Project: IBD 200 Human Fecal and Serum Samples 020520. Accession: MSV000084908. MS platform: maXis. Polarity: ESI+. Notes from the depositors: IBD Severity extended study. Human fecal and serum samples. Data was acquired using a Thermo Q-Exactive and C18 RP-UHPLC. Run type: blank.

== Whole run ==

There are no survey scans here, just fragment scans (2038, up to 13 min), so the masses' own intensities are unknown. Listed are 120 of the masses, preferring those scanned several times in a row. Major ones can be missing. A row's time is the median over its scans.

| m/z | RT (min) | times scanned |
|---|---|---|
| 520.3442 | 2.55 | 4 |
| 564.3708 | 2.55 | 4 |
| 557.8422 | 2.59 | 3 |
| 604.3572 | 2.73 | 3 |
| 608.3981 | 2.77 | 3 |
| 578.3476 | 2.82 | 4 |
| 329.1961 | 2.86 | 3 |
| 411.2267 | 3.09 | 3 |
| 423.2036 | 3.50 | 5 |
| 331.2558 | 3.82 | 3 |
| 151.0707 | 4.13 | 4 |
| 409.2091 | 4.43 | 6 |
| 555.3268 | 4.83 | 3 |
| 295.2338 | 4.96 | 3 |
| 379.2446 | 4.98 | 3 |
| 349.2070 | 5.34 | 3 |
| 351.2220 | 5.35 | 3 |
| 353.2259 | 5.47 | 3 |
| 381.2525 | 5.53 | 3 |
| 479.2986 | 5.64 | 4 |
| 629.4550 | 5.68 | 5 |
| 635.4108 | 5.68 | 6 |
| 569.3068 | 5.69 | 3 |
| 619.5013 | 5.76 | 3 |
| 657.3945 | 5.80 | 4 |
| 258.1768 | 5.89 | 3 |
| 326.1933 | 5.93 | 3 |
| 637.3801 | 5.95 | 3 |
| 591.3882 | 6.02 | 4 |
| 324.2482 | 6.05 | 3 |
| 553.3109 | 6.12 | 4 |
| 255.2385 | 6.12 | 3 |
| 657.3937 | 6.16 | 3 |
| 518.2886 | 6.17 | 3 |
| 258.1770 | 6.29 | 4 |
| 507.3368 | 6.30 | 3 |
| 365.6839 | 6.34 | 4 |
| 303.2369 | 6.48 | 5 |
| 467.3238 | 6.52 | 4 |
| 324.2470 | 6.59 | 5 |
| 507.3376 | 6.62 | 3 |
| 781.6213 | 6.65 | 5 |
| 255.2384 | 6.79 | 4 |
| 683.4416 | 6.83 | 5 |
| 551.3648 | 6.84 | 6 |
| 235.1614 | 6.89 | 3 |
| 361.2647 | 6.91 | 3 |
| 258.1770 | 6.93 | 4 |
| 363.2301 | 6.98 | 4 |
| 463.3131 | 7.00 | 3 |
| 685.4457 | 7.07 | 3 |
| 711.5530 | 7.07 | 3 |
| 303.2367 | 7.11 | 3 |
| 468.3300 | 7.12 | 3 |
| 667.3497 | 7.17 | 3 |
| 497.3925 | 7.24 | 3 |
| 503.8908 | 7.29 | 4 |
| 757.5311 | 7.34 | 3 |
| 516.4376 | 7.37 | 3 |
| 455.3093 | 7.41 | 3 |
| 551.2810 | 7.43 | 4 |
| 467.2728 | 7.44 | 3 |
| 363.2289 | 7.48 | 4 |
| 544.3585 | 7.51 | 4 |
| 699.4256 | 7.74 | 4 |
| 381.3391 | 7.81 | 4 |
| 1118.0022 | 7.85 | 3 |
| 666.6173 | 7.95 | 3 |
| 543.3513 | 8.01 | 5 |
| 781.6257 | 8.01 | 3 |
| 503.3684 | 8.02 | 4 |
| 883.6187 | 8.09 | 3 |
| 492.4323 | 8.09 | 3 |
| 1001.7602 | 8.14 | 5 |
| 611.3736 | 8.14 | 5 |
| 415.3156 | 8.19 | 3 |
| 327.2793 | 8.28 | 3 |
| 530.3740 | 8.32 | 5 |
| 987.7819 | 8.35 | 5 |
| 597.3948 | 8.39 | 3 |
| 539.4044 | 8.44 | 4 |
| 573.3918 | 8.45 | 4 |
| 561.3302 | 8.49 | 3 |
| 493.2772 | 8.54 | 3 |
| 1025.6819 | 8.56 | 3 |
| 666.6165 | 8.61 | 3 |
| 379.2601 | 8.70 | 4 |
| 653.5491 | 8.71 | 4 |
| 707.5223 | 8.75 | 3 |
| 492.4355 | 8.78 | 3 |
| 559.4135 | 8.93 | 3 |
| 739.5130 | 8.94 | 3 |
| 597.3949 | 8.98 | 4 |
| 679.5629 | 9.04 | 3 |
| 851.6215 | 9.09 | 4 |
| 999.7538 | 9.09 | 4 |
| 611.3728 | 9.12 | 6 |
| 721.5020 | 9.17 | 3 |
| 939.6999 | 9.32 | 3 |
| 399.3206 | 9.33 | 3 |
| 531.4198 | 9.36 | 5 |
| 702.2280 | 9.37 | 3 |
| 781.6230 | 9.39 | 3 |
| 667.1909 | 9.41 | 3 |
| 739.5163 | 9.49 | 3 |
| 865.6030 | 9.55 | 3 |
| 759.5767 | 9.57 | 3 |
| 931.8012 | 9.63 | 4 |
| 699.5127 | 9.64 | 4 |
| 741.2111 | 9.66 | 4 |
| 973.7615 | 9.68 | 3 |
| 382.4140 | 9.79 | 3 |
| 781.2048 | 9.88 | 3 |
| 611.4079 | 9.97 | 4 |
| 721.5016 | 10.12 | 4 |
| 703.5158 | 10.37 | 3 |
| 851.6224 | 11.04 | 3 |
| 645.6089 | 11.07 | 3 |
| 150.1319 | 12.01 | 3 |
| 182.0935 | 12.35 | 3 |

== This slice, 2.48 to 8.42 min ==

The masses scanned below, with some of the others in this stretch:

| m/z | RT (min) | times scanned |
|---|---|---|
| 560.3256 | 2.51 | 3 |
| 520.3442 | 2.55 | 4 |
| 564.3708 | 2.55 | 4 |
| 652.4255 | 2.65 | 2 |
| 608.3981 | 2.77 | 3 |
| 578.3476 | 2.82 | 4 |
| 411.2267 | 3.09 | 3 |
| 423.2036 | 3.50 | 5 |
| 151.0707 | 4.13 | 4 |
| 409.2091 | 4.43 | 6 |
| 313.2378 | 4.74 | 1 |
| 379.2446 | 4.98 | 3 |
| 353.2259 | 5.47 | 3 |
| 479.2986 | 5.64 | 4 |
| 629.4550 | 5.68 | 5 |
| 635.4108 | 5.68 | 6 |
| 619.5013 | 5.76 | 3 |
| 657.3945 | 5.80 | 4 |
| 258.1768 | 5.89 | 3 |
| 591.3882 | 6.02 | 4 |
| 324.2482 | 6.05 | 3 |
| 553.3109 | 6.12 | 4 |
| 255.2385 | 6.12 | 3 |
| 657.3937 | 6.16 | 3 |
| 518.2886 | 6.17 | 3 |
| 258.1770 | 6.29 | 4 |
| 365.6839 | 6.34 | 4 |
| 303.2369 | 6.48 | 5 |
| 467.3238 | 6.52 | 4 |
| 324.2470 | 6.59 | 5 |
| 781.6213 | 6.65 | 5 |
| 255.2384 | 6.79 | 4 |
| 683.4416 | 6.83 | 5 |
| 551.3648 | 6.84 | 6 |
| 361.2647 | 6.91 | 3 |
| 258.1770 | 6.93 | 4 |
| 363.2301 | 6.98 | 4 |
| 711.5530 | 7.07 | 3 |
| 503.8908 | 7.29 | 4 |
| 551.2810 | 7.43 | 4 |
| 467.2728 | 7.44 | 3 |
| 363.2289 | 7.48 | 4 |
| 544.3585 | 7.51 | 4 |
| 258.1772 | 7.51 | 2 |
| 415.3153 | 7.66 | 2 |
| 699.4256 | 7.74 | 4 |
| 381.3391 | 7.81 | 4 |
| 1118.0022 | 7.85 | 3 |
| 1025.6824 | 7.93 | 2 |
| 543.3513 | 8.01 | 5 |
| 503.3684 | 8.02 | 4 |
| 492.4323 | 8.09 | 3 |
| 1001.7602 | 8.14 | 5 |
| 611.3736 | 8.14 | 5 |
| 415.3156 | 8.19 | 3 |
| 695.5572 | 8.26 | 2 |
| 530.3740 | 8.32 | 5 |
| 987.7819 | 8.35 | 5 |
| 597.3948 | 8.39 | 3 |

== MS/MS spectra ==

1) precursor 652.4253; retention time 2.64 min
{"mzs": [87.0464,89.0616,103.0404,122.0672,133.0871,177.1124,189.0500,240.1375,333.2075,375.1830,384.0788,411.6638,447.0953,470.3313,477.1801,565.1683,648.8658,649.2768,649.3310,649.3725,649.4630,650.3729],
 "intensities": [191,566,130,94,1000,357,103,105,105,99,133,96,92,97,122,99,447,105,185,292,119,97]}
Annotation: Tentative composition C32H62NO12+. The call may need more than this one scan. Some main peaks are unassigned, so the spectrum may be mixed.

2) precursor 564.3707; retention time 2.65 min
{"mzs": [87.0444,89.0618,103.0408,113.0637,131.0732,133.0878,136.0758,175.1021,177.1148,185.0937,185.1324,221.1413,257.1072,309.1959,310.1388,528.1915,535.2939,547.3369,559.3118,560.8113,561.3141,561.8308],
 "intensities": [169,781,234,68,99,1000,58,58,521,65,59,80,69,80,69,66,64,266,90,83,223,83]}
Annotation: Tentative composition C28H54NO10+. The call may need more than this one scan. Confidence 0.63.
Fragment ions: 185.1324: C14H17+ | 185.0937: C13H13O+ | 87.0444: C4H7O2+

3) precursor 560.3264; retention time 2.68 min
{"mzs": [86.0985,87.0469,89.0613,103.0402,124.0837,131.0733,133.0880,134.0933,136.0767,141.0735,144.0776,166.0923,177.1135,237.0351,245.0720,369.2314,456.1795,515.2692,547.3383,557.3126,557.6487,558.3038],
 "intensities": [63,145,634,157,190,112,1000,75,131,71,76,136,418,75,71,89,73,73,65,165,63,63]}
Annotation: Tentative composition C24H50NO13+. Confidence 0.80.
Fragment ions: 515.2692: C22H43O13+ loss of C2H7N | 177.1135: C8H17O4+ | 136.0767: C8H10NO+ | 103.0402: C4H7O3+ | 89.0613: C4H9O2+

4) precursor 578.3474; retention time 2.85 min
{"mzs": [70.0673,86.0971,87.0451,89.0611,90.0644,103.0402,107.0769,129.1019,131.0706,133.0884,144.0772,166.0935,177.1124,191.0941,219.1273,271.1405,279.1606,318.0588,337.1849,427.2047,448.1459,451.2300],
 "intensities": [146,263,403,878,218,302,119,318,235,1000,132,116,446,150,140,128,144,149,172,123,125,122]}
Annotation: Tentative composition C28H53NO9P+. The call may need more than this one scan. Confidence 0.50.
Fragment ions: 427.2047: C18H36O9P+ | 279.1606: C16H23O4+ | 177.1124: C8H17O4+ | 131.0706: C6H11O3+ | 103.0402: C4H7O3+ | 89.0611: C4H9O2+ | 87.0451: C4H7O2+ | 86.0971: C5H12N+

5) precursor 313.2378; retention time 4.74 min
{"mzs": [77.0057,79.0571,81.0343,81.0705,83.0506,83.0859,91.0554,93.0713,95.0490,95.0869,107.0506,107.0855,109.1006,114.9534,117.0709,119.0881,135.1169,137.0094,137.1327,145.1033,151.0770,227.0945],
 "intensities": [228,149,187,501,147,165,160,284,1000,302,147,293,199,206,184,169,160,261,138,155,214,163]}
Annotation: Tentative composition C18H33O4+. Confidence 0.85.
Fragment ions: 151.0770: C9H11O2+ | 137.1327: C10H17+ | 135.1169: C10H15+ | 117.0709: C9H9+ | 109.1006: C8H13+ | 107.0855: C8H11+ | 107.0506: C7H7O+ | 95.0869: C7H11+ | 95.0490: C6H7O+ | 93.0713: C7H9+ | 91.0554: C7H7+ | 83.0859: C6H11+ | 83.0506: C5H7O+ | 81.0705: C6H9+ | 81.0343: C5H5O+

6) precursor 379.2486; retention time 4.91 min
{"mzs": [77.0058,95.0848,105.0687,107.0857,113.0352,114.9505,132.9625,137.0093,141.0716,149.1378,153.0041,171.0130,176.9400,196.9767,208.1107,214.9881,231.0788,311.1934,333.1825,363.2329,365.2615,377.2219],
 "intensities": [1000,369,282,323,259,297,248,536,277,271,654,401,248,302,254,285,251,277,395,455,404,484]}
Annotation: Tentative composition C22H35O5+. Some main peaks are unassigned, so the spectrum may be mixed.

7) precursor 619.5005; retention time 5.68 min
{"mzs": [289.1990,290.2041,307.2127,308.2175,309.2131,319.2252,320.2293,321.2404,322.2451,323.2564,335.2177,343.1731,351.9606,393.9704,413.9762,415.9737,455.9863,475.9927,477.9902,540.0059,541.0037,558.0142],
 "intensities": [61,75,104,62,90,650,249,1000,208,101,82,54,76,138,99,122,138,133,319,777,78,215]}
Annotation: Composition C36H68NaO6+; not identified further. Confidence 0.94.
Fragment ions: 307.2127: C15H31O6+ | 289.1990: C15H29O5+

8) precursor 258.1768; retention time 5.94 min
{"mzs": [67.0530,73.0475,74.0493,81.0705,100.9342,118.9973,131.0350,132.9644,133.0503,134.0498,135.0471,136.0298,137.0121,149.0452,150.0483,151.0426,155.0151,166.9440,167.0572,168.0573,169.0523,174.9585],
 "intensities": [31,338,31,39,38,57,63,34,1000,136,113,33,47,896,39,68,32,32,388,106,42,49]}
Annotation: Reads as siloxane background ion. Confidence 0.95.

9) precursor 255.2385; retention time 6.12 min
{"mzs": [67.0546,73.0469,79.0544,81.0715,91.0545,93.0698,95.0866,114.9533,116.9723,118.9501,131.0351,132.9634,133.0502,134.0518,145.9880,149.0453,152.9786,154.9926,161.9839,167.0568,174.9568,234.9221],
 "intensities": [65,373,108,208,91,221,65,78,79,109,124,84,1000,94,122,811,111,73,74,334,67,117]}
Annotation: Reads as siloxane background ion. Confidence 0.95.

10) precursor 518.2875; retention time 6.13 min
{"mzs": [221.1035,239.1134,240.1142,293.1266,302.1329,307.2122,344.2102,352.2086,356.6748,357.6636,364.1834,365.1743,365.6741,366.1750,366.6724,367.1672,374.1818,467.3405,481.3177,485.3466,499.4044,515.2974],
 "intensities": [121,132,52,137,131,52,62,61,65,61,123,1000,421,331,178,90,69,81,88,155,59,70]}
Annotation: Tentative composition C23H46NNaO8P+. This ion alone may not settle the call.

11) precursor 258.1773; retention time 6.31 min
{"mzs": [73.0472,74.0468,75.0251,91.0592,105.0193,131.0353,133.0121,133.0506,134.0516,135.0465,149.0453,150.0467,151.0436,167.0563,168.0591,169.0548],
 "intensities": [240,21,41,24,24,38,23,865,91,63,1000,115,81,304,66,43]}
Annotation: Reads as siloxane background ion. Confidence 0.95.

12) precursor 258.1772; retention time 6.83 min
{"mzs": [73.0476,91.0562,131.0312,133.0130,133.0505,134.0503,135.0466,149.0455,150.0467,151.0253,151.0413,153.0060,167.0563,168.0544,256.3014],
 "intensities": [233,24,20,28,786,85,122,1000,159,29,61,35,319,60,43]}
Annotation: Reads as siloxane background ion. Confidence 0.95.

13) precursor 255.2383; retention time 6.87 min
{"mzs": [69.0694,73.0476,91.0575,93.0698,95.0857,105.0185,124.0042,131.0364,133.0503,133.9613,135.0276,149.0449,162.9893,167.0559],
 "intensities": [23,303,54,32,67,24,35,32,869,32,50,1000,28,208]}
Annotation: Reads as siloxane background ion. Confidence 0.95.

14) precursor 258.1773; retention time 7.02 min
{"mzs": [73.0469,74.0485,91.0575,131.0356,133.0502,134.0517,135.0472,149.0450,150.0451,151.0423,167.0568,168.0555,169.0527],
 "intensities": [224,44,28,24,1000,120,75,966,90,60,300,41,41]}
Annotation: Reads as siloxane background ion. Confidence 0.95.

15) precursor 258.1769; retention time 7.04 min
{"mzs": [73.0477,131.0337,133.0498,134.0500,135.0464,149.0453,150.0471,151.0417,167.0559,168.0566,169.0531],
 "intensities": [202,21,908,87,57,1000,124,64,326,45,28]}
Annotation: Reads as siloxane background ion. Confidence 0.95.

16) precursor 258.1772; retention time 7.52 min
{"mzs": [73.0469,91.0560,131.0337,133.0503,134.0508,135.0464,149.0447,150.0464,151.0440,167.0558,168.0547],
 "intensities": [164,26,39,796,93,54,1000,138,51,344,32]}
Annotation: Reads as siloxane background ion. Confidence 0.95.

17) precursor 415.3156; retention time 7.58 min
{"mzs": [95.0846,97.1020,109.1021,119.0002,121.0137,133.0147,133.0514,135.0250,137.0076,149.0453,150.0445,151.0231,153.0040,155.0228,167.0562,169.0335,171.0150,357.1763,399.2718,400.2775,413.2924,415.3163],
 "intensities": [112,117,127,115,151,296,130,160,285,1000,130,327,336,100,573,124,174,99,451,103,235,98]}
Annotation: Reads as siloxane background ion. Confidence 0.95.

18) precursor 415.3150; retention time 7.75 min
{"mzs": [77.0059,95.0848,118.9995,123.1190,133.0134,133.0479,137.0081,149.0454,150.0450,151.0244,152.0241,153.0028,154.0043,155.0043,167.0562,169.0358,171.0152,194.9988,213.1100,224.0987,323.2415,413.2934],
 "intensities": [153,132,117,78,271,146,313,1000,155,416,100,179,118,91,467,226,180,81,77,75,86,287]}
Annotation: Reads as siloxane background ion. Confidence 0.95.

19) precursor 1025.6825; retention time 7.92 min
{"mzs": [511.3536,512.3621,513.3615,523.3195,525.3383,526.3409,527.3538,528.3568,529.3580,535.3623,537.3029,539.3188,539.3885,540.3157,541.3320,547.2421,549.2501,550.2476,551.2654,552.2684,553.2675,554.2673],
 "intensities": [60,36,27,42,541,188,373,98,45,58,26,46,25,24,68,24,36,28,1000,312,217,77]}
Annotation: Tentative composition C56H97O16+. This ion alone may not settle the call. Some main peaks are unassigned, so the spectrum may be mixed.

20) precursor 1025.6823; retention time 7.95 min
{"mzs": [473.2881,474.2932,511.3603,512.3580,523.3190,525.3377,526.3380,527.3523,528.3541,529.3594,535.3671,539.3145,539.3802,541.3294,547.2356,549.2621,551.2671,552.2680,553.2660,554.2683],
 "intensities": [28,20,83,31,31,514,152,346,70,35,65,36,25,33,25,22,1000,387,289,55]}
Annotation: Tentative composition C56H97O16+. This ion alone may not settle the call. Some main peaks are unassigned, so the spectrum may be mixed.

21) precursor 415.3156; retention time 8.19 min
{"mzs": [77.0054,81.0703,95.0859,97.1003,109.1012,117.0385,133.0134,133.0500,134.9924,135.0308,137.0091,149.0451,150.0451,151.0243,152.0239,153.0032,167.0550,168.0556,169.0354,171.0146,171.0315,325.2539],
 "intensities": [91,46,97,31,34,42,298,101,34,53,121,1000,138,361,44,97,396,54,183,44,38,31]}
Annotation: Reads as siloxane background ion. Confidence 0.95.

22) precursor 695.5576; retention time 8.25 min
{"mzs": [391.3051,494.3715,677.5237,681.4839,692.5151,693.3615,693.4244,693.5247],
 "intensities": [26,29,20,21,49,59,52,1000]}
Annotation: Reads as inorganic or metal-containing ion. Confidence 0.80.

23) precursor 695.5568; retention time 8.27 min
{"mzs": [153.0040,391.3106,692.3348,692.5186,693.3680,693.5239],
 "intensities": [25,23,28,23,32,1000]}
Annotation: Reads as inorganic or metal-containing ion. Confidence 0.80.

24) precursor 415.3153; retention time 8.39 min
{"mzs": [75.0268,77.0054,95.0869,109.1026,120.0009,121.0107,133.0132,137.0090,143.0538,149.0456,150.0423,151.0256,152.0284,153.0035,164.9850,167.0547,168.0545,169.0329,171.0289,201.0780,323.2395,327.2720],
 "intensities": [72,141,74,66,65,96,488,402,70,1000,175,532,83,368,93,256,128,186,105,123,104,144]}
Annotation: Reads as siloxane background ion. Confidence 0.95.

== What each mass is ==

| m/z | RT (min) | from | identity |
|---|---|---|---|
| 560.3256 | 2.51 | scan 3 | tentatively C24H50NO13+ |
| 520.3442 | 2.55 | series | likely an ethoxylated polymer, in a series with steps of C2H4O |
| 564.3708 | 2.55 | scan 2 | tentatively C28H54NO10+, in a PEG-type series, so probably a contaminant |
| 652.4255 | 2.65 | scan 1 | tentatively C32H62NO12+ (the spectrum may be mixed), in a PEG-type series, so probably a contaminant |
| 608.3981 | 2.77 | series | likely an ethoxylated polymer, in a series with steps of C2H4O |
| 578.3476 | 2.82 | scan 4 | tentatively C28H53NO9P+ |
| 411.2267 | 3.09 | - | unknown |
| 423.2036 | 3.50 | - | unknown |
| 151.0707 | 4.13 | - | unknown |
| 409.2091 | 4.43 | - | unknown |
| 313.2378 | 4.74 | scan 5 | tentatively C18H33O4+ |
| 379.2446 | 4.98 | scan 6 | tentatively C22H35O5+ (the spectrum may be mixed) |
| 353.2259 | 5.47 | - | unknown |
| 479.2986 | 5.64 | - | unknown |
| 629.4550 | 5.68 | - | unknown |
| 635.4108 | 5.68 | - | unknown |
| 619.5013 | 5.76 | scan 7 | C36H68NaO6+ |
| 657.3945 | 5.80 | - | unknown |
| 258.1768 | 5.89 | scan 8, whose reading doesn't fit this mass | unknown |
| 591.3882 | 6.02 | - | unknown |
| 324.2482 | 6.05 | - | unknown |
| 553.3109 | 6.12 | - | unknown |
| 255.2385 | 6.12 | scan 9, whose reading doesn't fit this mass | unknown |
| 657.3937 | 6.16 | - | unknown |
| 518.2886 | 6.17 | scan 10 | tentatively C23H46NNaO8P+ |
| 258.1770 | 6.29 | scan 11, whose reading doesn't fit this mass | unknown |
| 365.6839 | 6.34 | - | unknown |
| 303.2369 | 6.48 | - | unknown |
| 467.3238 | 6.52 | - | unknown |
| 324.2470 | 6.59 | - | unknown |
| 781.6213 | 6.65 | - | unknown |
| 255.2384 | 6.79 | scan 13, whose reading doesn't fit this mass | unknown |
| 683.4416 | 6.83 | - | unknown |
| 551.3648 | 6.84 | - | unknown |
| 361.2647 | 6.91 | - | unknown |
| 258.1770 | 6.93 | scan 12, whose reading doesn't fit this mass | unknown |
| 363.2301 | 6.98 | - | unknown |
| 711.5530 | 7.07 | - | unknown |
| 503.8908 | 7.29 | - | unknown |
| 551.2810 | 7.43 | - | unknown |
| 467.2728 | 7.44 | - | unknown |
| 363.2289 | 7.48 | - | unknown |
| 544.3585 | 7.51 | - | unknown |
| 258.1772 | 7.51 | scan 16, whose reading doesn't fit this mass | unknown |
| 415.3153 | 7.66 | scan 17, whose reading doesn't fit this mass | unknown |
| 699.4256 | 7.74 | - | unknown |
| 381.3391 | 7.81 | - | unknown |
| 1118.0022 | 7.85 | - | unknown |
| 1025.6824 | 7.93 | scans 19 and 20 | tentatively C56H97O16+ (the spectrum may be mixed) |
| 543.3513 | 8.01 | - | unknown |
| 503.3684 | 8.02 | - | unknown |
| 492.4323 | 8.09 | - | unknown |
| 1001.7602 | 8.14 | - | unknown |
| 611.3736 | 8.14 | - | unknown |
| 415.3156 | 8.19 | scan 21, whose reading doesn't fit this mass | unknown |
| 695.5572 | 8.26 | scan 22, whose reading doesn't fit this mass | unknown |
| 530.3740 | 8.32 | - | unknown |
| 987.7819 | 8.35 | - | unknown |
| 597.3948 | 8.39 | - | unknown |